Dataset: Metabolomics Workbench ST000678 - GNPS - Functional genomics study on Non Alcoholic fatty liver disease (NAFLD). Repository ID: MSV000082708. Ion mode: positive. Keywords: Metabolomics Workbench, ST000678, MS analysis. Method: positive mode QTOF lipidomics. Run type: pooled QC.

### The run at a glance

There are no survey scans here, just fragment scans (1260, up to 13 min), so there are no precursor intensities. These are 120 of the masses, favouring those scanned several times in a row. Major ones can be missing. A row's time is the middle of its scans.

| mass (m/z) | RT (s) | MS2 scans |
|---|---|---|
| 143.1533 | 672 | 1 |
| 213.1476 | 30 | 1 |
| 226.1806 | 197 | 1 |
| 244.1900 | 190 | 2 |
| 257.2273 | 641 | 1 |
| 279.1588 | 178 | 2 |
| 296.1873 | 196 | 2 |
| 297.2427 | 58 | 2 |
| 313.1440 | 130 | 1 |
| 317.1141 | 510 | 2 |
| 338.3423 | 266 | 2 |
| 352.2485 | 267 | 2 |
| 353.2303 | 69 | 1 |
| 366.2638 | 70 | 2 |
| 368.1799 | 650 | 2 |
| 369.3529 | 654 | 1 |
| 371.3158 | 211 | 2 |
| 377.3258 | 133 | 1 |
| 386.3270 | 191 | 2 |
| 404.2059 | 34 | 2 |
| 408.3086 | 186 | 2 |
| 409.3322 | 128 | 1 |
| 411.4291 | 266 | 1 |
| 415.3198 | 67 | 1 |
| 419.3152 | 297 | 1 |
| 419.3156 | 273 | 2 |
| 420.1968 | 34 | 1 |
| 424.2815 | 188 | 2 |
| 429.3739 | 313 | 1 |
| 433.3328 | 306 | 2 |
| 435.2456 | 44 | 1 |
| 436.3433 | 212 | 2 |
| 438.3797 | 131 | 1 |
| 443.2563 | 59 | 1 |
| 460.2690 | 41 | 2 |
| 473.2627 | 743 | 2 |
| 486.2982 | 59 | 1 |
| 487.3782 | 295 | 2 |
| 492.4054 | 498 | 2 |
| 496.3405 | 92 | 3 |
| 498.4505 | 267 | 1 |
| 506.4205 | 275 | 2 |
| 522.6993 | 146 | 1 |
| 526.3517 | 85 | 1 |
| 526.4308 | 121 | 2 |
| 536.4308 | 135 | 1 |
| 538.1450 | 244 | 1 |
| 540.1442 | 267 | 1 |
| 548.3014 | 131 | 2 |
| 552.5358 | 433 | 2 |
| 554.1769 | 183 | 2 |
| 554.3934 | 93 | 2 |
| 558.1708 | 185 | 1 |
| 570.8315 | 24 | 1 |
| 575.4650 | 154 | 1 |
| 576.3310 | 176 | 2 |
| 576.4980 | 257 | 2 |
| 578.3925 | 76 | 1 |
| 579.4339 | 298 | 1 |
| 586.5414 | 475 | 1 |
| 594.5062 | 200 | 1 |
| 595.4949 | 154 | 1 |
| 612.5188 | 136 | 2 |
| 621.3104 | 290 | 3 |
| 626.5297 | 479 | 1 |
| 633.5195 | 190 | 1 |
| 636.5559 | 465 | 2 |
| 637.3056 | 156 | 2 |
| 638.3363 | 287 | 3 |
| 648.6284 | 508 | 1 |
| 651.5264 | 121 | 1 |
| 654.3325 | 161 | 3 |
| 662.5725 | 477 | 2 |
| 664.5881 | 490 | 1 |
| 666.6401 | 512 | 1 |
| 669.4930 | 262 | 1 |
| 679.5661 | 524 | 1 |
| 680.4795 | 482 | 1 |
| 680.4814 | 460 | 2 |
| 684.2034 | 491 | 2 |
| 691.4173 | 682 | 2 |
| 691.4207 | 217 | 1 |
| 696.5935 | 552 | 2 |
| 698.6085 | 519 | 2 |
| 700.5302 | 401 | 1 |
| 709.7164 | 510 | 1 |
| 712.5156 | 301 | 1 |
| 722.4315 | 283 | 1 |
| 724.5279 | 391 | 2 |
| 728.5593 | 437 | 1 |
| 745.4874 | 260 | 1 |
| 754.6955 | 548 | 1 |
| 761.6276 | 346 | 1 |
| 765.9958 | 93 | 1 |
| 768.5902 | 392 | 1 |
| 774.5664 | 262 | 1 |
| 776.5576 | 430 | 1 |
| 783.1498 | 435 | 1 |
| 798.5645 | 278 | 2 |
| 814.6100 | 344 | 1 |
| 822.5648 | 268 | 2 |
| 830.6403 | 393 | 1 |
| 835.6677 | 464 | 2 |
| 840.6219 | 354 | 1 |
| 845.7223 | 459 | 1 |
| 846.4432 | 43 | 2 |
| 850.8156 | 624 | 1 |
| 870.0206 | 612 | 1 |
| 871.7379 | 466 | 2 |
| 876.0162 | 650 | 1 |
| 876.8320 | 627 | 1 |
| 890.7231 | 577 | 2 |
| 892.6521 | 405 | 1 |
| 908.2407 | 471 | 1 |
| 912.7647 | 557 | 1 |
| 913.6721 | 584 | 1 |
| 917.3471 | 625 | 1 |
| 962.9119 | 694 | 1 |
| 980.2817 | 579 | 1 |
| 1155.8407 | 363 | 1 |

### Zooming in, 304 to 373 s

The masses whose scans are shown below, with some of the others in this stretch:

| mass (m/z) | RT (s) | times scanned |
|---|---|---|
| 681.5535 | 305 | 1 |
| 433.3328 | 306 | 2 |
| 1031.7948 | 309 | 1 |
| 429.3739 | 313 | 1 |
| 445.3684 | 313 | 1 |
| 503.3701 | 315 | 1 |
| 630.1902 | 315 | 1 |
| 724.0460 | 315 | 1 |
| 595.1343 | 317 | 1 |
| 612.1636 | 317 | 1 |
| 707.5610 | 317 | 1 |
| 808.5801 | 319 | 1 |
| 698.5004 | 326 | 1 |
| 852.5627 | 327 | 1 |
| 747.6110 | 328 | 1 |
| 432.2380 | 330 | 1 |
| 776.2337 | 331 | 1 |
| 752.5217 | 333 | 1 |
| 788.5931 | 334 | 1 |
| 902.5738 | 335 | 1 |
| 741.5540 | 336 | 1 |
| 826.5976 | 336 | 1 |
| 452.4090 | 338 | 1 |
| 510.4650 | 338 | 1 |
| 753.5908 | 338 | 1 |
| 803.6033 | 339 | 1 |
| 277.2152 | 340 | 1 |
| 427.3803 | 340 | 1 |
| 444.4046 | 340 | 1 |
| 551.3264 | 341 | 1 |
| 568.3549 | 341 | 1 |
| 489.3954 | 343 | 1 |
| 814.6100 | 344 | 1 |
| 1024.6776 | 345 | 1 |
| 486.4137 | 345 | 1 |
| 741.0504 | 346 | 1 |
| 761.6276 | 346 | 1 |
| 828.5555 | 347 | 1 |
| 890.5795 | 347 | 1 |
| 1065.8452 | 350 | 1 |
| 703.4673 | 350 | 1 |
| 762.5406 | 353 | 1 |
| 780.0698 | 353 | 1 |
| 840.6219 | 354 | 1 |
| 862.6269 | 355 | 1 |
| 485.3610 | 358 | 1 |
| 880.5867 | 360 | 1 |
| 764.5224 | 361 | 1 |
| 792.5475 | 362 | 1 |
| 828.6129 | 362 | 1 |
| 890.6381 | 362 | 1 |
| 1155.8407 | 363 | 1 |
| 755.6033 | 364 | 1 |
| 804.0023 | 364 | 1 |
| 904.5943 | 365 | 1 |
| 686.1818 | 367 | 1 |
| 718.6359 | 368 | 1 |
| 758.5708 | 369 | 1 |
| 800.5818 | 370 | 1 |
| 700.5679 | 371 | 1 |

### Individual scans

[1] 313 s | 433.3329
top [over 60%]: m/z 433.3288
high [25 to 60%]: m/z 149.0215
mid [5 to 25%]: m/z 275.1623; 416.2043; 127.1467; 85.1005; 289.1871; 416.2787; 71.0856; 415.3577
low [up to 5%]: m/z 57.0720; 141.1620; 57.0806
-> Composition C27H45O4+; not identified further. This scan alone may not settle the call.

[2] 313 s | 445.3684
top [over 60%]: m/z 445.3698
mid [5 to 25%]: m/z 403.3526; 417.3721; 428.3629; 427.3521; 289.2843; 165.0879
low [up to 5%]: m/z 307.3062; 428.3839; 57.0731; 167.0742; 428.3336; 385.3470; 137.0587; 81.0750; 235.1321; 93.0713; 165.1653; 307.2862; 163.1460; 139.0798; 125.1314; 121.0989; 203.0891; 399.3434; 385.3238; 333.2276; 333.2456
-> Ion formula probably C29H49O3+.

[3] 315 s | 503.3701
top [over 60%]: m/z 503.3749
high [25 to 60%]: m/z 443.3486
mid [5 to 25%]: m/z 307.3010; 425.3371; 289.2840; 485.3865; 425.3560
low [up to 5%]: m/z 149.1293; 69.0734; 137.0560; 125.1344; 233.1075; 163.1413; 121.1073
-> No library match. Tentative formulas, best first: C26H51N2O7+ 0.28. Mass differences fit C2H4O2 to 443.3486.

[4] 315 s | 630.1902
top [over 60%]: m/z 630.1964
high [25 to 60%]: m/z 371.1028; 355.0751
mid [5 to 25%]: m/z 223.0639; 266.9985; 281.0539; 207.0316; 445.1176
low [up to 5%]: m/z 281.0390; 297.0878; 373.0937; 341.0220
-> Reads as siloxane background ion. (p = 0.95)

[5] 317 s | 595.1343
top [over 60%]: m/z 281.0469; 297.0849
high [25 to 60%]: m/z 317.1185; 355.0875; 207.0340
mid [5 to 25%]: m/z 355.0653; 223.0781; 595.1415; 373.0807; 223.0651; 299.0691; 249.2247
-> Reads as siloxane background ion. (p = 0.95)

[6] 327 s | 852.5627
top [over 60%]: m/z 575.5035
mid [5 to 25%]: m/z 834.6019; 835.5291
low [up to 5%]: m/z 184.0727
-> Level 3: PI 34:2 | C43H79O13P | [M+NH4]+. Only the total of carbons and double bonds is known.
Assigned peaks: m/z 835.5291 C43H80O13P+ (NH3 lost); m/z 575.5035 C37H67O4+

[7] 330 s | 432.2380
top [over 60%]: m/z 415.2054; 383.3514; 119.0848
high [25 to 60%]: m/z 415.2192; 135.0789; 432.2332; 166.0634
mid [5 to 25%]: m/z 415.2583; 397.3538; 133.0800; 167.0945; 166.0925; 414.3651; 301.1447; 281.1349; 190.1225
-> Ion formula probably C24H34NO6+. This spectrum alone may not be enough to confirm it.

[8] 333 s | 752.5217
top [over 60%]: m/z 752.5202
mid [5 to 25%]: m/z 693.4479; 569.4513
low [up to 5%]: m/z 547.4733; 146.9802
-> C40H76NNaO8P+; most likely C40H76NO8P as [M+Na]+. No structure assigned. (p = 0.98).
Assigned peaks: m/z 752.5202 precursor; m/z 693.4479 C37H67NaO8P+ (C3H9N lost); m/z 547.4733 C35H63O4+

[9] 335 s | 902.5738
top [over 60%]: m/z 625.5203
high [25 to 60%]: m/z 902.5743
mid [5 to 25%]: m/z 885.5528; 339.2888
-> C47H85NO13P+; most likely C47H81O13P as [M+NH4]+. No structure assigned. (p = 1.00). Likely class: Glycerophospholipids.
Assigned peaks: m/z 902.5743 precursor; m/z 885.5528 C47H82O13P+ (NH3 lost); m/z 625.5203 C41H69O4+; m/z 339.2888 C21H39O3+

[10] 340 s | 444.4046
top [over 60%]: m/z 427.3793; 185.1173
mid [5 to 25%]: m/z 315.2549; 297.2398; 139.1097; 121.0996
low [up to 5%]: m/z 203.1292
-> C26H54NO4+; most likely C26H50O4 as [M+NH4]+. No structure assigned. (p = 1.00). Likely class: Fatty Acyls.
Assigned peaks: m/z 427.3793 C26H51O4+ (NH3 lost); m/z 185.1173 C10H17O3+

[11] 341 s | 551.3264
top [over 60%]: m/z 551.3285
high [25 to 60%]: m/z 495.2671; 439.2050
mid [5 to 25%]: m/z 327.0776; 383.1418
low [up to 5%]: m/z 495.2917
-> Tentatively bis(2,4-ditert-butylphenyl) phenyl phosphate, CC(C)(C)c1ccc(OP(=O)(Oc2ccccc2)Oc2ccc(C(C)(C)C)cc2C(C)(C)C)c(C(C)(C)C)c1 (C34H47O4P, [M+H]+). (p = 0.55). Likely class: Organic phosphoric acids and derivatives.
Structure candidates for C34H47O4P [M+H]+, most likely first: bis(2,4-ditert-butylphenyl) phenyl phosphate, CC(C)(C)c1ccc(OP(=O)(Oc2ccccc2)Oc2ccc(C(C)(C)C)cc2C(C)(C)C)c(C(C)(C)C)c1 (0.55); not listed (0.45)
Assigned peaks: m/z 551.3285 precursor; m/z 495.2671 C30H40O4P+ (C4H8 lost); m/z 439.2050 C26H32O4P+ (C8H16 lost); m/z 383.1418 C22H24O4P+ (C12H24 lost); m/z 327.0776 C18H16O4P+

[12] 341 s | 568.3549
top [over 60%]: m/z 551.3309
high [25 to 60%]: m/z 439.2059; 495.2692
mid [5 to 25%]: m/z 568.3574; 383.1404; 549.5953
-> Elutes with scan 11, and the two masses fit one molecule, C34H47O4P, as [M+H]+ there and [M+NH4]+ here. So this ion is probably C34H51NO4P+.
Assigned peaks: m/z 568.3574 precursor; m/z 551.3309 C34H48O4P+ (NH3 lost); m/z 383.1404 C22H24O4P+ (C12H27N lost)

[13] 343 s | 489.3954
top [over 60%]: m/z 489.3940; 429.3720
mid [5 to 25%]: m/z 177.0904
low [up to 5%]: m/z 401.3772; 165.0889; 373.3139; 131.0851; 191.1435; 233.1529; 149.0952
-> Composition C31H53O4+; not identified further. (p = 0.98).
Assigned peaks: m/z 489.3940 precursor; m/z 429.3720 C29H49O2+ (C2H4O2 lost); m/z 401.3772 C28H49O+ (C3H4O3 lost); m/z 233.1529 C15H21O2+; m/z 191.1435 C13H19O+; m/z 177.0904 C11H13O2+; m/z 149.0952 C10H13O+; m/z 131.0851 C10H11+

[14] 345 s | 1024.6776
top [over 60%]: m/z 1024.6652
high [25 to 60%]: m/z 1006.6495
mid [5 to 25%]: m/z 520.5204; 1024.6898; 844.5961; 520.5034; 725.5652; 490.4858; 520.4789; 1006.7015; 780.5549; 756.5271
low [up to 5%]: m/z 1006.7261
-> Ion formula probably C52H98NO18+.

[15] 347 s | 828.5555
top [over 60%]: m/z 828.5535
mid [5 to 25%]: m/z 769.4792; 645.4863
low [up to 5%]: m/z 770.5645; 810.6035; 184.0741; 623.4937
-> C46H80NNaO8P+; most likely C46H80NO8P as [M+Na]+. No structure assigned. (p = 0.92). Likely class: Glycerophospholipids.
Assigned peaks: m/z 828.5535 precursor; m/z 769.4792 C43H71NaO8P+ (C3H9N lost)

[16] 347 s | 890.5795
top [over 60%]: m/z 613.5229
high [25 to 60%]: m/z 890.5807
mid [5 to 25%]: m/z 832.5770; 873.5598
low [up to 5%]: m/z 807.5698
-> Composition C46H85NO13P+; not identified further. (p = 0.99). Likely class: Glycerophospholipids.
Assigned peaks: m/z 890.5807 precursor; m/z 613.5229 C43H67NO+•

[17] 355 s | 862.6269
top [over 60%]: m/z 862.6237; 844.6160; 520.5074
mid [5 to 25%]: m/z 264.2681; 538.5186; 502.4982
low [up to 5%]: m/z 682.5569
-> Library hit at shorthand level: Hex2Cer 18:1;O2/16:0 | C46H87NO13 | [M+H]+. Double-bond positions are not determined. Belongs to dihexosylceramide.
Assigned peaks: m/z 862.6237 precursor; m/z 844.6160 C46H86NO12+ (H2O lost); m/z 538.5186 C34H68NO3+; m/z 520.5074 C34H66NO2+; m/z 264.2681 C18H34N+

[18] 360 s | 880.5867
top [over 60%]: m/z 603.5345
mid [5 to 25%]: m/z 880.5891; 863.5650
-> C45H87NO13P+; most likely C45H83O13P as [M+NH4]+. No structure assigned. (p = 1.00). Likely class: Glycerophospholipids.
Assigned peaks: m/z 880.5891 precursor; m/z 863.5650 C45H84O13P+ (NH3 lost); m/z 603.5345 C39H71O4+

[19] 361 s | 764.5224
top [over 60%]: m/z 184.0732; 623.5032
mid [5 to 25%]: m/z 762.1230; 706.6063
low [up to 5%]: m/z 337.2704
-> Composition C43H75NO8P+; not identified further. (p = 0.99). Likely class: Glycerophospholipids.
Assigned peaks: m/z 623.5032 C41H67O4+ (C2H8NO4P lost); m/z 184.0732 C5H15NO4P+

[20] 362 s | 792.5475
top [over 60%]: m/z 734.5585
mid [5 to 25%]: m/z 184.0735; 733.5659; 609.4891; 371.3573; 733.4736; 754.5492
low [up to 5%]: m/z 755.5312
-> Ion formula probably C43H80NNaO8P+.

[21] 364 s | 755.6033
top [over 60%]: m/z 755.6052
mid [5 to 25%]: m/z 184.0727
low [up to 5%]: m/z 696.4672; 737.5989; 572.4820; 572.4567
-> Fragments are those of a sphingomyelin. Mass fits SM 38:3;O2, C43H83N2O6P, as [M+H]+.
Assigned peaks: m/z 755.6052 precursor; m/z 737.5989 C43H82N2O5P+ (H2O lost); m/z 572.4820 C33H67NO4P+ (C10H17NO2 lost); m/z 184.0727 C5H15NO4P+

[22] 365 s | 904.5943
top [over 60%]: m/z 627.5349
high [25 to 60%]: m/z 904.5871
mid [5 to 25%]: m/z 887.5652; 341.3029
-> C47H87NO13P+; most likely C47H83O13P as [M+NH4]+. No structure assigned. (p = 0.99). Likely class: Glycerophospholipids.
Assigned peaks: m/z 904.5871 precursor; m/z 887.5652 C47H84O13P+ (NH3 lost); m/z 627.5349 C41H71O4+; m/z 341.3029 C21H41O3+

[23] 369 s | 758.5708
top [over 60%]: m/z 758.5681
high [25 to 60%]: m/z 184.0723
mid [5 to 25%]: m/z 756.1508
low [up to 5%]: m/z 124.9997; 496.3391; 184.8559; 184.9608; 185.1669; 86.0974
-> PC 34:2, C42H80NO8P, [M+H]+; phosphatidylcholine by its class-specific fragments. Only the total of carbons and double bonds is known.
Assigned peaks: m/z 758.5681 precursor; m/z 496.3391 C24H51NO7P+; m/z 184.0723 C5H15NO4P+; m/z 124.9997 C2H6O4P+

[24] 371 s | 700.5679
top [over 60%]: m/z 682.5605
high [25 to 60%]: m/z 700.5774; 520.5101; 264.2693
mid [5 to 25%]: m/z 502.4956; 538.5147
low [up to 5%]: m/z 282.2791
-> Tentative: HexCer 18:1;O2/16:0 (C40H77NO8, [M+H]+).
Assigned peaks: m/z 700.5774 precursor; m/z 682.5605 C40H76NO7+ (H2O lost); m/z 520.5101 C34H66NO2+ (C6H12O6 lost); m/z 502.4956 C34H64NO+ (C6H14O7 lost); m/z 282.2791 C18H36NO+; m/z 264.2693 C18H34N+

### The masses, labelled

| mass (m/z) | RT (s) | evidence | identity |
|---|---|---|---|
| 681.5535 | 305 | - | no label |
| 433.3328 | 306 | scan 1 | probably C27H45O4+ |
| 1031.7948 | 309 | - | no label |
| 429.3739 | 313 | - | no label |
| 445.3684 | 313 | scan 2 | tentatively C29H49O3+ |
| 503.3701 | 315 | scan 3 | no label |
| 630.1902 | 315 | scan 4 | probably a siloxane background ion |
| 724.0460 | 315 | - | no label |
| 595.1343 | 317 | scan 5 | probably a siloxane background ion |
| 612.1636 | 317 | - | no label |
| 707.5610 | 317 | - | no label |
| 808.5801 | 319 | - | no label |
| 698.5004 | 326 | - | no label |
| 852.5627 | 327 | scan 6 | PI 34:2, C43H79O13P [M+NH4]+ |
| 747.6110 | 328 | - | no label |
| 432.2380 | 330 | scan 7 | tentatively C24H34NO6+ |
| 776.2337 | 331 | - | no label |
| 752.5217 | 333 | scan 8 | probably C40H76NO8P [M+Na]+ |
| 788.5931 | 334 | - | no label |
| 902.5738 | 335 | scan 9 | probably C47H81O13P [M+NH4]+ |
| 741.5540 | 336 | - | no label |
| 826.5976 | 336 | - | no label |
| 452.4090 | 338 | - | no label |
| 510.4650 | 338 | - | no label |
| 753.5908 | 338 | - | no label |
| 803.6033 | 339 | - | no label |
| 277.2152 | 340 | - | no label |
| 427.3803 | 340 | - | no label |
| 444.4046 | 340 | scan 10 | probably C26H50O4 [M+NH4]+ |
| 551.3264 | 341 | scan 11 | tentatively bis(2,4-ditert-butylphenyl) phenyl phosphate, C34H47O4P [M+H]+, usually a lab contaminant |
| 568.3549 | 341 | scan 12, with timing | probably [M+NH4]+ of the molecule that gives 551.3264 (tentatively bis(2,4-ditert-butylphenyl) phenyl phosphate), usually a lab contaminant |
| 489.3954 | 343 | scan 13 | C31H53O4+ |
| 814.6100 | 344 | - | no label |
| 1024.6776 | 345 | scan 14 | tentatively C52H98NO18+ |
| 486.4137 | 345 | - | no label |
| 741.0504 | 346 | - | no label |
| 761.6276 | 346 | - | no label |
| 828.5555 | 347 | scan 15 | probably C46H80NO8P [M+Na]+ |
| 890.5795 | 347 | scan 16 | C46H85NO13P+ |
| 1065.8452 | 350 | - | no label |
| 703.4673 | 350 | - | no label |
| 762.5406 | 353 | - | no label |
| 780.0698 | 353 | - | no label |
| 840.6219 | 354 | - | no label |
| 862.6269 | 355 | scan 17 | putatively Hex2Cer 18:1;O2/16:0, C46H87NO13 [M+H]+ |
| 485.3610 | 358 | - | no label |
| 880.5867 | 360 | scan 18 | probably C45H83O13P [M+NH4]+ |
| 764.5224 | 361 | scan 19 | C43H75NO8P+ |
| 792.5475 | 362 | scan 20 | tentatively C43H80NNaO8P+ |
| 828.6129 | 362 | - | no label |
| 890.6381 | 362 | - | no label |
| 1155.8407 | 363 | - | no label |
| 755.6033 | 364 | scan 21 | SM 38:3;O2, C43H83N2O6P [M+H]+ |
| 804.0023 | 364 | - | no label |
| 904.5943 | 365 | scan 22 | probably C47H83O13P [M+NH4]+ |
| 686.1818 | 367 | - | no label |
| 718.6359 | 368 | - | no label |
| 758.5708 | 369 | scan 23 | PC 34:2, C42H80NO8P [M+H]+ |
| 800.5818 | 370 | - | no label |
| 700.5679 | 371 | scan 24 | tentatively HexCer 18:1;O2/16:0 or an isomer, C40H77NO8 [M+H]+ |

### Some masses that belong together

- At 341 s, 2 masses probably come from one molecule, tentatively bis(2,4-ditert-butylphenyl) phenyl phosphate (C34H47O4P), usually a lab contaminant: 551.3264 [M+H]+ and 568.3549 [M+NH4]+.